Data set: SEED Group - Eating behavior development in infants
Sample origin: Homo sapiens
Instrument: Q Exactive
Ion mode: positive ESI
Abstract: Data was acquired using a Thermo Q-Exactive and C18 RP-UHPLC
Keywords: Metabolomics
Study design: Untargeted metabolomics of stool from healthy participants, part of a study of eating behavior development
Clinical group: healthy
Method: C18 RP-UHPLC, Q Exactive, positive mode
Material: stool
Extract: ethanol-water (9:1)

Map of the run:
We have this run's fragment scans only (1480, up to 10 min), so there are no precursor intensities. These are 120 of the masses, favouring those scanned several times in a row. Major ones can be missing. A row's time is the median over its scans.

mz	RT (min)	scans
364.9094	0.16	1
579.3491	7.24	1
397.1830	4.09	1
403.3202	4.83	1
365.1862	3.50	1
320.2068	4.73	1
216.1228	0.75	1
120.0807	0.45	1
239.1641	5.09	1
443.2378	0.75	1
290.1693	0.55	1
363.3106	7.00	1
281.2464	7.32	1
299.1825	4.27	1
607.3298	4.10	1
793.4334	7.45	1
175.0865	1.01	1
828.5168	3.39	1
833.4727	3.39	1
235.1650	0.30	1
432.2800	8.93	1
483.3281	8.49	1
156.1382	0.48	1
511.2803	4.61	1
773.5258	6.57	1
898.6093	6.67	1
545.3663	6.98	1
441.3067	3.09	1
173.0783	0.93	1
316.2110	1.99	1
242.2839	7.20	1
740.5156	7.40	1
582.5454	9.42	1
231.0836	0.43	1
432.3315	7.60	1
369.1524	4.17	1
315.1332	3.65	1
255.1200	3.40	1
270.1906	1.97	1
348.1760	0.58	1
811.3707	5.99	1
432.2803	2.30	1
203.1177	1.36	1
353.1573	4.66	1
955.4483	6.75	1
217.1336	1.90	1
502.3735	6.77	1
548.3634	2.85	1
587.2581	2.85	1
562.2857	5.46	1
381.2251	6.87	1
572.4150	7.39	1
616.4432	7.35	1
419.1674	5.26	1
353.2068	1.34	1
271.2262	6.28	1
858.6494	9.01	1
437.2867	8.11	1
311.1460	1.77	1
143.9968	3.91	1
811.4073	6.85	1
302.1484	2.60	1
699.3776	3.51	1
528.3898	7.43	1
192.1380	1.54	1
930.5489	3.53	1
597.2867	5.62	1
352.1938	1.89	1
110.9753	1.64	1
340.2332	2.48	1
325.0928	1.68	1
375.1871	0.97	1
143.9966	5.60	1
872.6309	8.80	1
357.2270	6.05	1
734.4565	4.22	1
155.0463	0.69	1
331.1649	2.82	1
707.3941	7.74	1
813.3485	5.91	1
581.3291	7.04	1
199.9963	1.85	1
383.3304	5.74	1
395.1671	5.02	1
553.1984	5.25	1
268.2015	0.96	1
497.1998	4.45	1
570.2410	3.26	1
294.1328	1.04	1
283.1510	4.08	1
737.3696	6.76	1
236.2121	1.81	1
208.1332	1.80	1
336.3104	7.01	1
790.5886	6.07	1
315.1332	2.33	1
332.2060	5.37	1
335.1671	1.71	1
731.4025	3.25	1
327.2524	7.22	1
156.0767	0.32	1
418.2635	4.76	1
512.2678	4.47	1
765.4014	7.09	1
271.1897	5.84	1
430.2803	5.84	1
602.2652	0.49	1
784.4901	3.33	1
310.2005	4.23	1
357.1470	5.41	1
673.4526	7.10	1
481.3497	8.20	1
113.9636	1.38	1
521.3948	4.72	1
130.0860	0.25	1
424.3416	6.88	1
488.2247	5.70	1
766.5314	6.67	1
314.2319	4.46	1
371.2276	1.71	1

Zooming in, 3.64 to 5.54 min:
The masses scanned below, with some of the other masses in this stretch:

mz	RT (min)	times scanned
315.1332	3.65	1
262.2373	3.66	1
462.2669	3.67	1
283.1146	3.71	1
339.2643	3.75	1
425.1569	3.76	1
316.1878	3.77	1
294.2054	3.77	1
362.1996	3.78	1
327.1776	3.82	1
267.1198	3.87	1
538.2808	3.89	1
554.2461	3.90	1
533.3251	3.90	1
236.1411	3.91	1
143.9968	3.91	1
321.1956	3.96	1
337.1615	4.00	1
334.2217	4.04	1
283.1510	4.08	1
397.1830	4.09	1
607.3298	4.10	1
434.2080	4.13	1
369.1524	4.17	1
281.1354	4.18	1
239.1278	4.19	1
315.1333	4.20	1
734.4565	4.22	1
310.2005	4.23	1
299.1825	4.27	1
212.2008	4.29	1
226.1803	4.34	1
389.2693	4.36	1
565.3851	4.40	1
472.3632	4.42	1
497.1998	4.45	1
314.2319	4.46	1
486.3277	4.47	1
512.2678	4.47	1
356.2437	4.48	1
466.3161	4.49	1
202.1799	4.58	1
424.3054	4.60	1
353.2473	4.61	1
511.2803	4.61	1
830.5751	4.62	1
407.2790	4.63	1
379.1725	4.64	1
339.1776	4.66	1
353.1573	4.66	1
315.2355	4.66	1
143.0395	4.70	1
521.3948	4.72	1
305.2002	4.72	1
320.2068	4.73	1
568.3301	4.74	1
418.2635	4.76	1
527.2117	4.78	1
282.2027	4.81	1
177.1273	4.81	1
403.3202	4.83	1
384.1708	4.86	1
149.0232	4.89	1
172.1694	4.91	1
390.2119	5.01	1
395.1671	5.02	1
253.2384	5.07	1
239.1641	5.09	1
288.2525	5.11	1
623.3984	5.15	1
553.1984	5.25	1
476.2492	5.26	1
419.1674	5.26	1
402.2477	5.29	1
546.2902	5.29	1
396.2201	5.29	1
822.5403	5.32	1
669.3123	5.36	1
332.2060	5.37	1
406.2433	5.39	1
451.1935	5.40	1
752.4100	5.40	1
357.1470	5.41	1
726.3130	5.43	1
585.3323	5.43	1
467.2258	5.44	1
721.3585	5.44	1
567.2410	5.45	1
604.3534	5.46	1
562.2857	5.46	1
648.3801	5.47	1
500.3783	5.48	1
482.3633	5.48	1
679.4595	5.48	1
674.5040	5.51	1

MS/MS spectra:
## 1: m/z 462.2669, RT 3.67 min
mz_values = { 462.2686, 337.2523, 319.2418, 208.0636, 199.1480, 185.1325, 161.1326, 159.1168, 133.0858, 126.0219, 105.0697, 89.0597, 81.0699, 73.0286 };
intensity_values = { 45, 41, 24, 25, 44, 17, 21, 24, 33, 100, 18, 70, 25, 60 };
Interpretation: Ion C26H40NO4S+, likely [M+H-2H2O]+ of C26H43NO6S; structure open. Likely class: Steroids and steroid derivatives.
Annotated peaks: 73.0286 = C3H5O2+ | 81.0699 = C6H9+ | 105.0697 = C8H9+ | 126.0219 = C2H8NO3S+ | 159.1168 = C12H15+ | 161.1326 = C12H17+ | 185.1325 = C14H17+ | 199.1480 = C15H19+ | 208.0636 = C7H14NO4S+ | 319.2418 = C24H31+ | 337.2523 = C24H33O+ | 462.2686 = precursor

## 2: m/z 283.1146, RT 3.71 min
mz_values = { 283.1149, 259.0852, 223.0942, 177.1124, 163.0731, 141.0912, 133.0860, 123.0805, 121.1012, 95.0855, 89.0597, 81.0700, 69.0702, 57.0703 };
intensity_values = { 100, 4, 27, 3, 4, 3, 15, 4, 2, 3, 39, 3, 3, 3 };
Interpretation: Ion C12H20NaO6+, likely [M+Na]+ of C12H20O6; structure open.
Annotated peaks: 57.0703 = C4H9+ | 69.0702 = C5H9+ | 81.0700 = C6H9+ | 89.0597 = C4H9O2+ | 95.0855 = C7H11+ | 121.1012 = C9H13+ | 123.0805 = C8H11O+ | 141.0912 = C8H13O2+ | 163.0731 = C8H12NaO2+ | 177.1124 = C8H17O4+ | 223.0942 = C10H16NaO4+ (C2H4O2 lost) | 283.1149 = precursor

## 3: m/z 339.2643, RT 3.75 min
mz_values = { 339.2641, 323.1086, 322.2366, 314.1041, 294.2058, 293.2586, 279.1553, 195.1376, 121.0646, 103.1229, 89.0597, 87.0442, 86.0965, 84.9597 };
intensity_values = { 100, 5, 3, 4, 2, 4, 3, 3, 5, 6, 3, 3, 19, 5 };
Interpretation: Best ion formula, uncertain: C19H35N2O3+.
Annotated peaks: 86.0965 = C5H12N+ | 87.0442 = C4H7O2+ | 103.1229 = C5H15N2+ | 121.0646 = C8H9O+ | 195.1376 = C12H19O2+ | 293.2586 = C18H33N2O+ (CH2O2 lost) | 294.2058 = C17H28NO3+ (C2H7N lost) | 322.2366 = C19H32NO3+ (NH3 lost) | 339.2641 = precursor

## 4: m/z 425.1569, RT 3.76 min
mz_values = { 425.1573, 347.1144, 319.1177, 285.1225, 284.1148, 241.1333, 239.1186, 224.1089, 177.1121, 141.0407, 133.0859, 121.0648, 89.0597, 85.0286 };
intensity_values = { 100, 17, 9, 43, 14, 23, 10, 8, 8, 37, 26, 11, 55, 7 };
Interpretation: Small ions: 121.0648 C8H9O+, 89.0597 C4H9O2+, 85.0286 C4H5O2+. No confident formula. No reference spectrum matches.

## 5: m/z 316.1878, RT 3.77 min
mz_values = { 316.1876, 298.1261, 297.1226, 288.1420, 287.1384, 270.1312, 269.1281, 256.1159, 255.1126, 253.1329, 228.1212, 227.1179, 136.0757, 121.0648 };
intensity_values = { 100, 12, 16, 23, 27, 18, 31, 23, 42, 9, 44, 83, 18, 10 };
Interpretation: Ion formula C17H27NNaO3+; adduct and structure open. Another ion of the same compound would help confirm this. Much of the strong signal is not assigned to this ion.

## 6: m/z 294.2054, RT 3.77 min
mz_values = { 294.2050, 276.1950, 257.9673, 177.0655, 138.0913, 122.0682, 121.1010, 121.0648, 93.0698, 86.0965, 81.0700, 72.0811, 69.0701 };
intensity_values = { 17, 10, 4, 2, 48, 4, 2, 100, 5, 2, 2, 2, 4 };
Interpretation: Ion C17H28NO3+, likely [M+H]+ of C17H27NO3; structure open.
Annotated peaks: 69.0701 = C5H9+ | 93.0698 = C7H9+ | 121.0648 = C8H9O+ | 138.0913 = C8H12NO+ | 276.1950 = C17H26NO2+ (H2O lost) | 294.2050 = precursor

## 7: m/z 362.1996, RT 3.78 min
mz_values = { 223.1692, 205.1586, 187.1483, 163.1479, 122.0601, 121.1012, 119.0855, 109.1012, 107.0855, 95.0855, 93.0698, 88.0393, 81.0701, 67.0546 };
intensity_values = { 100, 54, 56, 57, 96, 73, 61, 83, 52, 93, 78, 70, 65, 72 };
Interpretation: Best ion formula, uncertain: C17H32NO5S+.
Annotated peaks: 67.0546 = C5H7+ | 81.0701 = C6H9+ | 88.0393 = C3H6NO2+ | 93.0698 = C7H9+ | 95.0855 = C7H11+ | 107.0855 = C8H11+ | 109.1012 = C8H13+ | 119.0855 = C9H11+ | 121.1012 = C9H13+ | 122.0601 = C7H8NO+ | 163.1479 = C12H19+ | 187.1483 = C14H19+ | 205.1586 = C14H21O+ | 223.1692 = C14H23O2+

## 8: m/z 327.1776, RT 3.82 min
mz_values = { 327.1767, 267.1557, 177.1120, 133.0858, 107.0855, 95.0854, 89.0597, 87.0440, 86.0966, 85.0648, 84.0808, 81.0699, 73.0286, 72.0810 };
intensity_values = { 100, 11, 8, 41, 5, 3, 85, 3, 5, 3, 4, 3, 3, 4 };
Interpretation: Ion C15H28NaO6+, likely [M+Na]+ of C15H28O6; structure open.
Annotated peaks: 89.0597 = C4H9O2+ | 107.0855 = C8H11+ | 177.1120 = C8H17O4+ | 267.1557 = C13H24NaO4+ (C2H4O2 lost) | 327.1767 = precursor

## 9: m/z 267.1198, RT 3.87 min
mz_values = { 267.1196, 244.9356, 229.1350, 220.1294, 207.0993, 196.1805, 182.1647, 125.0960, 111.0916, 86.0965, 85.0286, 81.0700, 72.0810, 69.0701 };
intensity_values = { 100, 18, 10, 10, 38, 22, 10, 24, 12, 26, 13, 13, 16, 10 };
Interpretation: Precursor loses C2H4O2 to 207.0993. Small ions: 125.0960 C8H13O+, 111.0916 C6H11N2+, 85.0286 C4H5O2+, 81.0700 C6H9+, 72.0810 C4H10N+, 69.0701 C5H9+. Tentative formulas, best first: C10H15N6O3+ 0.09. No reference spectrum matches.

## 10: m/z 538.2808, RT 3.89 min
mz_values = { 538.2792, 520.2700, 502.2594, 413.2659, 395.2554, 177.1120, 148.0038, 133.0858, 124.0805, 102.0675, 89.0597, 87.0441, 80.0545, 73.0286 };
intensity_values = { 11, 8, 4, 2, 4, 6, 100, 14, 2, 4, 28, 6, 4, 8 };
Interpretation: [M+Na]+ of C26H45NO7S; a weak lead is Taurocholic acid, CC(CCC(=O)NCCS(=O)(=O)O)C1CCC2C3C(O)CC4CC(O)CCC4(C)C3CC(O)C12C or something close to it.
Annotated peaks: 73.0286 = C3H5O2+ | 87.0441 = C4H7O2+ | 520.2700 = C26H43NNaO6S+ (H2O lost) | 538.2792 = precursor

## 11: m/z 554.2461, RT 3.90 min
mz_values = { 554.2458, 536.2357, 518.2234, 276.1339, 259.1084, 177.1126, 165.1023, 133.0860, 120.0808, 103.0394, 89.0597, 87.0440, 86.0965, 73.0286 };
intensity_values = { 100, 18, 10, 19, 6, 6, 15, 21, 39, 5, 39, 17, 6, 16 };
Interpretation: Precursor loses H2O to 536.2357, 2 H2O to 518.2234. Small ions: 165.1023 C9H13N2O+, 120.0808 C8H10N+, 103.0394 C4H7O3+, 89.0597 C4H9O2+, 87.0440 C4H7O2+, 86.0965 C5H12N+, 73.0286 C3H5O2+. Tentative formulas, best first: C27H37N3NaO8+ 0.23. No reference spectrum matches.

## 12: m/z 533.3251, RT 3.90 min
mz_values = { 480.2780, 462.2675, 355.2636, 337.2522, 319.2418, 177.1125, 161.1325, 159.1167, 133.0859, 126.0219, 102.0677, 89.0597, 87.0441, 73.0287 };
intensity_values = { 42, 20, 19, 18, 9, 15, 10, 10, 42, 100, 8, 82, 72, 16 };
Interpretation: Elutes with scan 10, and the two masses fit one molecule, C26H45NO7S, as [M+Na]+ there and [M+NH4]+ here. Without that clue: [M+NH4]+ of C26H45NO7S; a weak lead is taurohyocholic acid, CC(CCC(=O)NCCS(=O)(=O)O)C1CCC2C3C(O)C(O)C4CC(O)CCC4(C)C3CCC12C or something close to it.
Chance of each structure for C26H45NO7S [M+NH4]+: taurohyocholic acid, CC(CCC(=O)NCCS(=O)(=O)O)C1CCC2C3C(O)C(O)C4CC(O)CCC4(C)C3CCC12C: 0.11 | CC(CCC(=O)NCCS(=O)(=O)O)C1CCC2C3(O)CCC4CC(O)CCC4(C)C3CC(O)C12C: 0.09 | other: 0.80
Annotated peaks: 73.0287 = C3H5O2+ | 87.0441 = C4H7O2+ | 126.0219 = C2H8NO3S+ | 159.1167 = C12H15+ | 161.1325 = C12H17+ | 355.2636 = C24H35O2+ | 462.2675 = C26H40NO4S+ | 480.2780 = C26H42NO5S+ (2 H2O + NH3 lost)

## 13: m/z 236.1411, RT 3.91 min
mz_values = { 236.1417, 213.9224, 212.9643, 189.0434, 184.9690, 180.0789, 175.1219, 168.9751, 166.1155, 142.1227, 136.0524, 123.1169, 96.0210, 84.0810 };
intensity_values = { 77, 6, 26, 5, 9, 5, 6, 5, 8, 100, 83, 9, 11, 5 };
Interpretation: Best ion formula, uncertain: C11H23ClNO2+. A better scan would help confirm this.
Chance of each structure for C11H22ClNO2 [M+H]+: CC1(C)CC(O)CC(C)(C)N1OCCCl (in silico): 0.12 | other: 0.88
Annotated peaks: 84.0810 = C5H10N+ | 96.0210 = C2H7ClNO+ | 123.1169 = C9H15+ | 136.0524 = C5H11ClNO+ | 142.1227 = C8H16NO+ (C3H7ClO lost) | 180.0789 = C7H15ClNO2+ (C4H8 lost) | 236.1417 = precursor

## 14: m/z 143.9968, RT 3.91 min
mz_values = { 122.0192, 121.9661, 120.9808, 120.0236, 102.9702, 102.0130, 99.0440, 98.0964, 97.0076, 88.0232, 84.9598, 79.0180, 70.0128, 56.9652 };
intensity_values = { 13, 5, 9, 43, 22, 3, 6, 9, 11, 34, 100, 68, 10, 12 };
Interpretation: Likely inorganic or metal-containing ion. A better scan would help confirm this.

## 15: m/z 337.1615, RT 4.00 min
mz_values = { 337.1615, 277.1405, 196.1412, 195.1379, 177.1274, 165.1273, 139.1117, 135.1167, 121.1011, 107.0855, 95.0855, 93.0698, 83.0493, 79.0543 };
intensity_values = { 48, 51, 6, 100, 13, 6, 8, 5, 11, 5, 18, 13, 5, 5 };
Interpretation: Ion C16H26NaO6+, likely [M+Na]+ of C16H26O6; structure open.
Annotated peaks: 79.0543 = C6H7+ | 83.0493 = C5H7O+ | 93.0698 = C7H9+ | 95.0855 = C7H11+ | 107.0855 = C8H11+ | 121.1011 = C9H13+ | 135.1167 = C10H15+ | 139.1117 = C9H15O+ | 165.1273 = C11H17O+ | 177.1274 = C12H17O+ | 195.1379 = C12H19O2+ | 277.1405 = C14H22NaO4+ (C2H4O2 lost) | 337.1615 = precursor

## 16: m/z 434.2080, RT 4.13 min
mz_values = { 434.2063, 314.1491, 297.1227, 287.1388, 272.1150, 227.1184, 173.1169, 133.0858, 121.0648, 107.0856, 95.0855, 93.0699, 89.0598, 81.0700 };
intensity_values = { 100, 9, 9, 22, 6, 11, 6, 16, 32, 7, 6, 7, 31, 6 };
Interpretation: Best ion formula, uncertain: C25H28N3O4+. A better scan would help confirm this.
Annotated peaks: 81.0700 = C6H9+ | 93.0699 = C7H9+ | 95.0855 = C7H11+ | 107.0856 = C8H11+ | 121.0648 = C8H9O+ | 173.1169 = C9H17O3+ | 227.1184 = C14H15N2O+ | 272.1150 = C15H16N2O3+• | 287.1388 = C16H19N2O3+ | 297.1227 = C17H17N2O3+ | 314.1491 = C17H20N3O3+ | 434.2063 = precursor

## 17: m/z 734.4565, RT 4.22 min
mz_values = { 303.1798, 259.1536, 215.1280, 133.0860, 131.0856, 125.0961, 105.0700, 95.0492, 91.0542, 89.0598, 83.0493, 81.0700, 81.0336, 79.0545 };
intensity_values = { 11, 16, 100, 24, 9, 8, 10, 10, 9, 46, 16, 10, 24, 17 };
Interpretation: Best ion formula, uncertain: C33H68NO16+. Another ion of the same compound would help confirm this.
Annotated peaks: 79.0545 = C6H7+ | 81.0336 = C5H5O+ | 81.0700 = C6H9+ | 83.0493 = C5H7O+ | 89.0598 = C4H9O2+ | 91.0542 = C7H7+ | 95.0492 = C6H7O+ | 105.0700 = C8H9+ | 125.0961 = C8H13O+ | 131.0856 = C10H11+ | 215.1280 = C11H19O4+ | 259.1536 = C13H23O5+ | 303.1798 = C15H27O6+

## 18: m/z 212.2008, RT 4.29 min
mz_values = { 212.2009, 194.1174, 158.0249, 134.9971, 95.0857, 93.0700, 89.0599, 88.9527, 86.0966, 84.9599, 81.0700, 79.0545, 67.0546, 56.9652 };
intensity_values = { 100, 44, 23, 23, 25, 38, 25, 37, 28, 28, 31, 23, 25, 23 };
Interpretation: Best ion formula, uncertain: C13H26NO+.
Annotated peaks: 67.0546 = C5H7+ | 79.0545 = C6H7+ | 81.0700 = C6H9+ | 86.0966 = C5H12N+ | 93.0700 = C7H9+ | 95.0857 = C7H11+ | 212.2009 = precursor

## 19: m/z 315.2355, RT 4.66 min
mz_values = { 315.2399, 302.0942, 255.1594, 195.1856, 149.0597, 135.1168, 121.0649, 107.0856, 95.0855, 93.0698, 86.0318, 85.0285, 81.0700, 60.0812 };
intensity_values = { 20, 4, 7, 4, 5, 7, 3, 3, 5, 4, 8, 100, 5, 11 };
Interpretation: Small ions: 95.0855 C7H11+, 85.0285 C4H5O2+, 81.0700 C6H9+, 60.0812 C3H10N+. No confident formula. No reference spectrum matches.

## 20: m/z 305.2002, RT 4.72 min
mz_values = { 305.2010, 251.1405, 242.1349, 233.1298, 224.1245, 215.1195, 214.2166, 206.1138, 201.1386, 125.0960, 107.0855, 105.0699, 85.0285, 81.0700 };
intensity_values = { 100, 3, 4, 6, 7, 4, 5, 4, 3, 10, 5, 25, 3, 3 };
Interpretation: Ion formula C21H25N2+; adduct and structure open. A better scan would help confirm this.

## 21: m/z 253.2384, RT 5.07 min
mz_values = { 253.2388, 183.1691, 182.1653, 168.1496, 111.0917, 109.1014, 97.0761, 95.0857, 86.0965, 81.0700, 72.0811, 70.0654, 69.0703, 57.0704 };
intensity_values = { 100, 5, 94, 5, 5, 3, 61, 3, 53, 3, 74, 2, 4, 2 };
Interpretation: Best ion formula, uncertain: C14H29N4+.
Annotated peaks: 72.0811 = C4H10N+ | 86.0965 = C5H12N+ | 97.0761 = C5H9N2+ | 111.0917 = C6H11N2+ | 168.1496 = C9H18N3+ (C5H11N lost) | 182.1653 = C10H20N3+ (C4H9N lost) | 253.2388 = precursor

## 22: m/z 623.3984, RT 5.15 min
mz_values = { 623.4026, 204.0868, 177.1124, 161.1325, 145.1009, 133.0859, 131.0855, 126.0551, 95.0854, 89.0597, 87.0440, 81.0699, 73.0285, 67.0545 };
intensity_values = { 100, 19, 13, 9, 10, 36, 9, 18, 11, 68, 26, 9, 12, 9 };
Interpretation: Small ions: 161.1325 C12H17+, 145.1009 C11H13+, 131.0855 C10H11+, 126.0551 C6H8NO2+, 95.0854 C7H11+, 89.0597 C4H9O2+, 87.0440 C4H7O2+, 81.0699 C6H9+, 73.0285 C3H5O2+, 67.0545 C5H7+. No confident formula. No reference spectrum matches.

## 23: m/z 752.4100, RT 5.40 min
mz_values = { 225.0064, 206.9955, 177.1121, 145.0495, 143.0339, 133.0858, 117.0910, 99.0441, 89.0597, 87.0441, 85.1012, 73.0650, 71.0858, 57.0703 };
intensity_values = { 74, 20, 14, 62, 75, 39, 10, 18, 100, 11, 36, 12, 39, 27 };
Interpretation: Small ions: 117.0910 C6H13O2+, 99.0441 C5H7O2+, 89.0597 C4H9O2+, 87.0441 C4H7O2+, 85.1012 C6H13+, 73.0650 C4H9O+, 71.0858 C5H11+, 57.0703 C4H9+. No confident formula. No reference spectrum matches.

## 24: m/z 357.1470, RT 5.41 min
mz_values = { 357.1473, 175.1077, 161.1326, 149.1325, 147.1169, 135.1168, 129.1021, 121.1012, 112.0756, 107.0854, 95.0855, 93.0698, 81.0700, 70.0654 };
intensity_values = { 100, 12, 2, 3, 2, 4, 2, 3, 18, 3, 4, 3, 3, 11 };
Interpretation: Small ions: 161.1326 C12H17+, 149.1325 C11H17+, 147.1169 C11H15+, 135.1168 C10H15+, 129.1021 C6H13N2O+, 121.1012 C9H13+, 112.0756 C6H10NO+, 107.0854 C8H11+, 95.0855 C7H11+, 93.0698 C7H9+, 81.0700 C6H9+, 70.0654 C4H8N+. Tentative formulas, best first: C16H25N2O5S+ 0.32. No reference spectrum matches.

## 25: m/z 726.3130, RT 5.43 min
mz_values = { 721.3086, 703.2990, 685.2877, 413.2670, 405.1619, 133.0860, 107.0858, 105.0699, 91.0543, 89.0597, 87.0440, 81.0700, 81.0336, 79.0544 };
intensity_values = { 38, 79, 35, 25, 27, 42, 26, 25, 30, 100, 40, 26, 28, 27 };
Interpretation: Small ions: 107.0858 C8H11+, 105.0699 C8H9+, 91.0543 C7H7+, 89.0597 C4H9O2+, 87.0440 C4H7O2+, 81.0700 C6H9+, 81.0336 C5H5O+, 79.0544 C6H7+. No confident formula. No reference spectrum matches.

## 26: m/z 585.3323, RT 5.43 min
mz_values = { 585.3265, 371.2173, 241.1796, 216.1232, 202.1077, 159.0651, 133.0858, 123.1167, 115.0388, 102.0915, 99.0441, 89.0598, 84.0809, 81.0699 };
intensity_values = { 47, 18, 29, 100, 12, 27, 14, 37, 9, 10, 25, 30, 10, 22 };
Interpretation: Small ions: 123.1167 C9H15+, 115.0388 C5H7O3+, 102.0915 C5H12NO+, 99.0441 C5H7O2+, 89.0598 C4H9O2+, 84.0809 C5H10N+, 81.0699 C6H9+. No confident formula. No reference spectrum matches.

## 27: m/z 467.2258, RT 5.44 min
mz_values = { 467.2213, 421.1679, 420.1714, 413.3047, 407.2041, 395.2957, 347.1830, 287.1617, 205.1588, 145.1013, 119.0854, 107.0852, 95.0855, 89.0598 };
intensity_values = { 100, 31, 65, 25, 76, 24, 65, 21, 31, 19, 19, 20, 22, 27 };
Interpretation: Precursor loses C2H4O2 to 407.2041, C6H12O6 to 287.1617. Small ions: 145.1013 C11H13+, 119.0854 C9H11+, 107.0852 C8H11+, 95.0855 C7H11+, 89.0598 C4H9O2+. No confident formula. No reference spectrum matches.

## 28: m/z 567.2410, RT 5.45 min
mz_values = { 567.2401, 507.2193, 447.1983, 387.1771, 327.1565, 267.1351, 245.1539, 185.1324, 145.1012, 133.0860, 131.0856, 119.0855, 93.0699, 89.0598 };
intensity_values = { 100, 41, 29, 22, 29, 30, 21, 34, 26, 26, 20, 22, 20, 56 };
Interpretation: Best ion formula, uncertain: C26H40NaO12+.
Annotated peaks: 89.0598 = C4H9O2+ | 93.0699 = C7H9+ | 119.0855 = C9H11+ | 131.0856 = C10H11+ | 145.1012 = C11H13+ | 185.1324 = C14H17+ | 245.1539 = C16H21O2+ | 267.1351 = C16H20NaO2+ | 327.1565 = C18H24NaO4+ | 387.1771 = C20H28NaO6+ | 447.1983 = C22H32NaO8+ | 507.2193 = C24H36NaO10+ (C2H4O2 lost) | 567.2401 = precursor

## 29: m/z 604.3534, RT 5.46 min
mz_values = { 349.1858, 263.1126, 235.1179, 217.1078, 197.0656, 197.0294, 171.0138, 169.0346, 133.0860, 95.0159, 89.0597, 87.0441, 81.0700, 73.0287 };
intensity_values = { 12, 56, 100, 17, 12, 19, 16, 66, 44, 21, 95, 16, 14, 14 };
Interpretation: Best ion formula, uncertain: C26H54NO14+. The call may need more than this one scan.
Annotated peaks: 73.0287 = C3H5O2+ | 81.0700 = C6H9+ | 87.0441 = C4H7O2+ | 89.0597 = C4H9O2+ | 169.0346 = C4H9O7+ | 197.0294 = C5H9O8+ | 197.0656 = C6H13O7+ | 217.1078 = C10H17O5+ | 235.1179 = C10H19O6+ | 263.1126 = C11H19O7+

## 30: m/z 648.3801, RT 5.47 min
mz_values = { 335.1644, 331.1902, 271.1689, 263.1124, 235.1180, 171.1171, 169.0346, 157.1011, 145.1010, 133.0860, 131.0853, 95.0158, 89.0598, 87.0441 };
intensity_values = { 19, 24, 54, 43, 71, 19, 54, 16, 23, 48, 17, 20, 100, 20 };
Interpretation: Small ions: 171.1171 C13H15+, 157.1011 C12H13+, 145.1010 C11H13+, 131.0853 C10H11+, 89.0598 C4H9O2+, 87.0441 C4H7O2+. No confident formula. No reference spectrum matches.

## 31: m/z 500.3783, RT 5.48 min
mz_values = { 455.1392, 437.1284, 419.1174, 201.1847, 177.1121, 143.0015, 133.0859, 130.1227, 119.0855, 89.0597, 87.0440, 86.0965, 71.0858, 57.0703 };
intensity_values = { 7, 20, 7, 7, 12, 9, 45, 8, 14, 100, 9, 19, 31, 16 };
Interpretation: [M+NH4]+ of C24H50O9; best candidate, uncertain: CCCCCCCCOCCOCCOCCOCCOCCOCCOCCOCCO. Likely class: Organooxygen compounds.
Chance of each structure for C24H50O9 [M+NH4]+: CCCCCCCCOCCOCCOCCOCCOCCOCCOCCOCCO: 0.60 | other: 0.40
Annotated peaks: 57.0703 = C4H9+ | 71.0858 = C5H11+ | 87.0440 = C4H7O2+ | 89.0597 = C4H9O2+ | 119.0855 = C9H11+ | 177.1121 = C8H17O4+ | 201.1847 = C12H25O2+

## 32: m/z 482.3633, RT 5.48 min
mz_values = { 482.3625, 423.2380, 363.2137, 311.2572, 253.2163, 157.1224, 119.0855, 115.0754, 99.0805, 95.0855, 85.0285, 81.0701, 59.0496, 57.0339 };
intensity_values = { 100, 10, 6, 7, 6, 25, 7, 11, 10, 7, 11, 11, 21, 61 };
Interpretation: Tentative formulas, best first: C31H48NO3+ 0.88. The first would be C31H47NO3 as [M+H]+. If C31H48NO3+: assigned product ions: 311.2572 C19H35O3+, 253.2163 C16H29O2+, 157.1224 C9H17O2+, 119.0855 C9H11+, 115.0754 C6H11O2+, 99.0805 C6H11O+, 95.0855 C7H11+, 85.0285 C4H5O2+, 81.0701 C6H9+, 59.0496 C3H7O+, 57.0339 C3H5O+. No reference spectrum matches.

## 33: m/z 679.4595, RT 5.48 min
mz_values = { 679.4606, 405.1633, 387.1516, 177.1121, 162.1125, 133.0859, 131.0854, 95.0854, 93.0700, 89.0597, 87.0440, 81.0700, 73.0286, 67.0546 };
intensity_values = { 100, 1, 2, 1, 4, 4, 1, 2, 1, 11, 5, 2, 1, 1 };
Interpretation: [M+Na]+ of C33H68O12; best candidate, uncertain: PPG (11), CC(O)COC(C)COC(C)COC(C)COC(C)COC(C)COC(C)COC(C)COC(C)COC(C)COC(C)CO. Another ion of the same compound would help confirm this.
Annotated peaks: 67.0546 = C5H7+ | 73.0286 = C3H5O2+ | 81.0700 = C6H9+ | 87.0440 = C4H7O2+ | 89.0597 = C4H9O2+ | 93.0700 = C7H9+ | 95.0854 = C7H11+ | 131.0854 = C10H11+ | 177.1121 = C8H17O4+ | 679.4606 = precursor

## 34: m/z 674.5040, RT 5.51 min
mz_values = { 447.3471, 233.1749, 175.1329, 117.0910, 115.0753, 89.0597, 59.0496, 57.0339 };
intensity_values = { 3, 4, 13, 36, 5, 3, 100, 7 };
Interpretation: Elutes with scan 33, and together they fit one molecule, C33H68O12, as [M+Na]+ there and [M+NH4]+ here. [M+NH4]+ of C33H68O12: PPG (11), CC(O)COC(C)COC(C)COC(C)COC(C)COC(C)COC(C)COC(C)COC(C)COC(C)COC(C)CO.
Chance of each structure for C33H68O12 [M+NH4]+: PPG (11), CC(O)COC(C)COC(C)COC(C)COC(C)COC(C)COC(C)COC(C)COC(C)COC(C)COC(C)CO: 0.94 | other: 0.06
Annotated peaks: 57.0339 = C3H5O+ | 59.0496 = C3H7O+ | 115.0753 = C6H11O2+ | 117.0910 = C6H13O2+ | 175.1329 = C9H19O3+ | 233.1749 = C12H25O4+

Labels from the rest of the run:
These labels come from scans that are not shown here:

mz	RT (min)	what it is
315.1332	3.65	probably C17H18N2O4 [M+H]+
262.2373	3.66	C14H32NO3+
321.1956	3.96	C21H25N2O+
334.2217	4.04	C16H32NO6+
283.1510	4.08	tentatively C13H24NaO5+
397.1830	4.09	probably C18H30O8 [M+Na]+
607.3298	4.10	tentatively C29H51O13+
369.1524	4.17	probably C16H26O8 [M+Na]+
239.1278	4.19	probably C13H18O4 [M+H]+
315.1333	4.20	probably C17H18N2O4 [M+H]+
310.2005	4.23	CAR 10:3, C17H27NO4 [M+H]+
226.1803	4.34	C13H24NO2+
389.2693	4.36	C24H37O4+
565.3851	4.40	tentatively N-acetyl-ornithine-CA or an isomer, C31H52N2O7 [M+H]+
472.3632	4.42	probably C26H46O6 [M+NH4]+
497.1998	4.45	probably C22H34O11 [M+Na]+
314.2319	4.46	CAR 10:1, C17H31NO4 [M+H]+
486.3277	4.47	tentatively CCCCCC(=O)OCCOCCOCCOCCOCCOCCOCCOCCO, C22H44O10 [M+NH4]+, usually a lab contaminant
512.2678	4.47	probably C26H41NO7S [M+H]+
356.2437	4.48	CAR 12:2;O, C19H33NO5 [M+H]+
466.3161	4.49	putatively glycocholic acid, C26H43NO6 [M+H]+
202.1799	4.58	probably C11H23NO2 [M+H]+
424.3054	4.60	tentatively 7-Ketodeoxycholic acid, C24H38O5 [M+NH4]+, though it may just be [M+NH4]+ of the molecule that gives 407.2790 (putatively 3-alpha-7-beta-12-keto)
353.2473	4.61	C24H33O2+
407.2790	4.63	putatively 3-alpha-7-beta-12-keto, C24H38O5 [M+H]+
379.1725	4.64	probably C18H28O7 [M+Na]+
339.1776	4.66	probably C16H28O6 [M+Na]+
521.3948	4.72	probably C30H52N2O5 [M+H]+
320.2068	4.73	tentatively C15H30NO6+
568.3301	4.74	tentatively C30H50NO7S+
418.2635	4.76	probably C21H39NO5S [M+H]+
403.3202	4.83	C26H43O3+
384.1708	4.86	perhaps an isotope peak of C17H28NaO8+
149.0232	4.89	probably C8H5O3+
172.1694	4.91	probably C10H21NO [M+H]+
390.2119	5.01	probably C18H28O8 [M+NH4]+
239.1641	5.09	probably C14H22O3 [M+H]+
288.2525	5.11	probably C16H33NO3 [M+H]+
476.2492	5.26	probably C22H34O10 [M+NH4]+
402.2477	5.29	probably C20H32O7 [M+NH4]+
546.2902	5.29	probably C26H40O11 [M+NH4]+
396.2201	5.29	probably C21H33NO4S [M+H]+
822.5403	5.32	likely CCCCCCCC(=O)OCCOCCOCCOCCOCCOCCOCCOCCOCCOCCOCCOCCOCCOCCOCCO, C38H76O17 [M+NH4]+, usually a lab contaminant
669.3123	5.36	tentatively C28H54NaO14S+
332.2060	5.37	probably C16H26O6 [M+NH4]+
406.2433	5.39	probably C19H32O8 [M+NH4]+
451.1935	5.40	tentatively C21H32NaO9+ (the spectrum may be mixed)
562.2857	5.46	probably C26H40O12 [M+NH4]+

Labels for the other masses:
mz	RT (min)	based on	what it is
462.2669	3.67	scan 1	probably C26H43NO6S [M+H-2H2O]+
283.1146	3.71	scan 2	probably C12H20O6 [M+Na]+
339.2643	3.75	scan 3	tentatively C19H35N2O3+
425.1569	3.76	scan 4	unlabelled
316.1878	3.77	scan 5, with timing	probably [M+Na]+ of the molecule that gives 294.2054 (C17H27NO3)
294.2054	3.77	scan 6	probably C17H27NO3 [M+H]+
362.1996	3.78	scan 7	tentatively C17H32NO5S+
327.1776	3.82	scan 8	probably C15H28O6 [M+Na]+
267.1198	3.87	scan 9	unlabelled
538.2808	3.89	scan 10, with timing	tentatively Taurocholic acid or an isomer, C26H45NO7S [M+Na]+, though it may just be [M+Na]+ of the molecule that gives 533.3251 (tentatively taurohyocholic acid or an isomer)
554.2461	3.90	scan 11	unlabelled
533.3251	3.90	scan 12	tentatively taurohyocholic acid or an isomer, C26H45NO7S [M+NH4]+
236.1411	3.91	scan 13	tentatively C11H23ClNO2+
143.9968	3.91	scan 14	probably an inorganic or metal-containing ion
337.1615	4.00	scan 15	probably C16H26O6 [M+Na]+
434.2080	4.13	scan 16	tentatively C25H28N3O4+
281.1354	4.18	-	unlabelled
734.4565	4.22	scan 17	tentatively C33H68NO16+
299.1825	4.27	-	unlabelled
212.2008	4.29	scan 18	tentatively C13H26NO+
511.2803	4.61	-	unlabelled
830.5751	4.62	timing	probably [2M+NH4]+ of the molecule that gives 407.2790 (putatively 3-alpha-7-beta-12-keto)
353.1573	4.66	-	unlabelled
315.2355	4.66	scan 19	unlabelled
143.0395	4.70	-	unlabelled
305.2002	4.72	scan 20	probably C21H25N2+
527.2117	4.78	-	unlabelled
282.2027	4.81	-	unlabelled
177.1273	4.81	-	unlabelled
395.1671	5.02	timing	probably [M+Na]+ of the molecule that gives 390.2119 (C18H28O8)
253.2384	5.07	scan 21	tentatively C14H29N4+
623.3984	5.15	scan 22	unlabelled
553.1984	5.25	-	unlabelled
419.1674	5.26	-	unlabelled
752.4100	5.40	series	likely a PEG-type polymer or detergent, in a series with steps of C2H4O
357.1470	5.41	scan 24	unlabelled
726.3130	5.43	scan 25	unlabelled
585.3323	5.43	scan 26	unlabelled
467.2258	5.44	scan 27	unlabelled
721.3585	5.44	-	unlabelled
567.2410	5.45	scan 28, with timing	probably [M+Na]+ of the molecule that gives 562.2857 (C26H40O12)
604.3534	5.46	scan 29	tentatively C26H54NO14+
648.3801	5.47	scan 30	unlabelled
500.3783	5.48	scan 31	tentatively CCCCCCCCOCCOCCOCCOCCOCCOCCOCCOCCO, C24H50O9 [M+NH4]+, usually a lab contaminant
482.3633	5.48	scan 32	unlabelled
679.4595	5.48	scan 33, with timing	probably [M+Na]+ of the molecule that gives 674.5040 (PPG (11)), usually a lab contaminant
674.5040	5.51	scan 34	PPG (11), C33H68O12 [M+NH4]+, usually a lab contaminant

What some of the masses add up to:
- At 3.77 min, 2 masses probably come from one molecule, C17H27NO3: 294.2054 [M+H]+ and 316.1878 [M+Na]+.
- At 4.63 min, 2 masses probably come from one molecule, putatively 3-alpha-7-beta-12-keto (C24H38O5): 407.2790 [M+H]+ and 830.5751 [2M+NH4]+.
- At 5.01 min, 2 masses probably come from one molecule, C18H28O8: 390.2119 [M+NH4]+ and 395.1671 [M+Na]+.
- At 5.46 min, 2 masses probably come from one molecule, C26H40O12: 562.2857 [M+NH4]+ and 567.2410 [M+Na]+.
- At 5.51 min, 2 masses probably come from one molecule, PPG (11) (C33H68O12), usually a lab contaminant: 674.5040 [M+NH4]+ and 679.4595 [M+Na]+.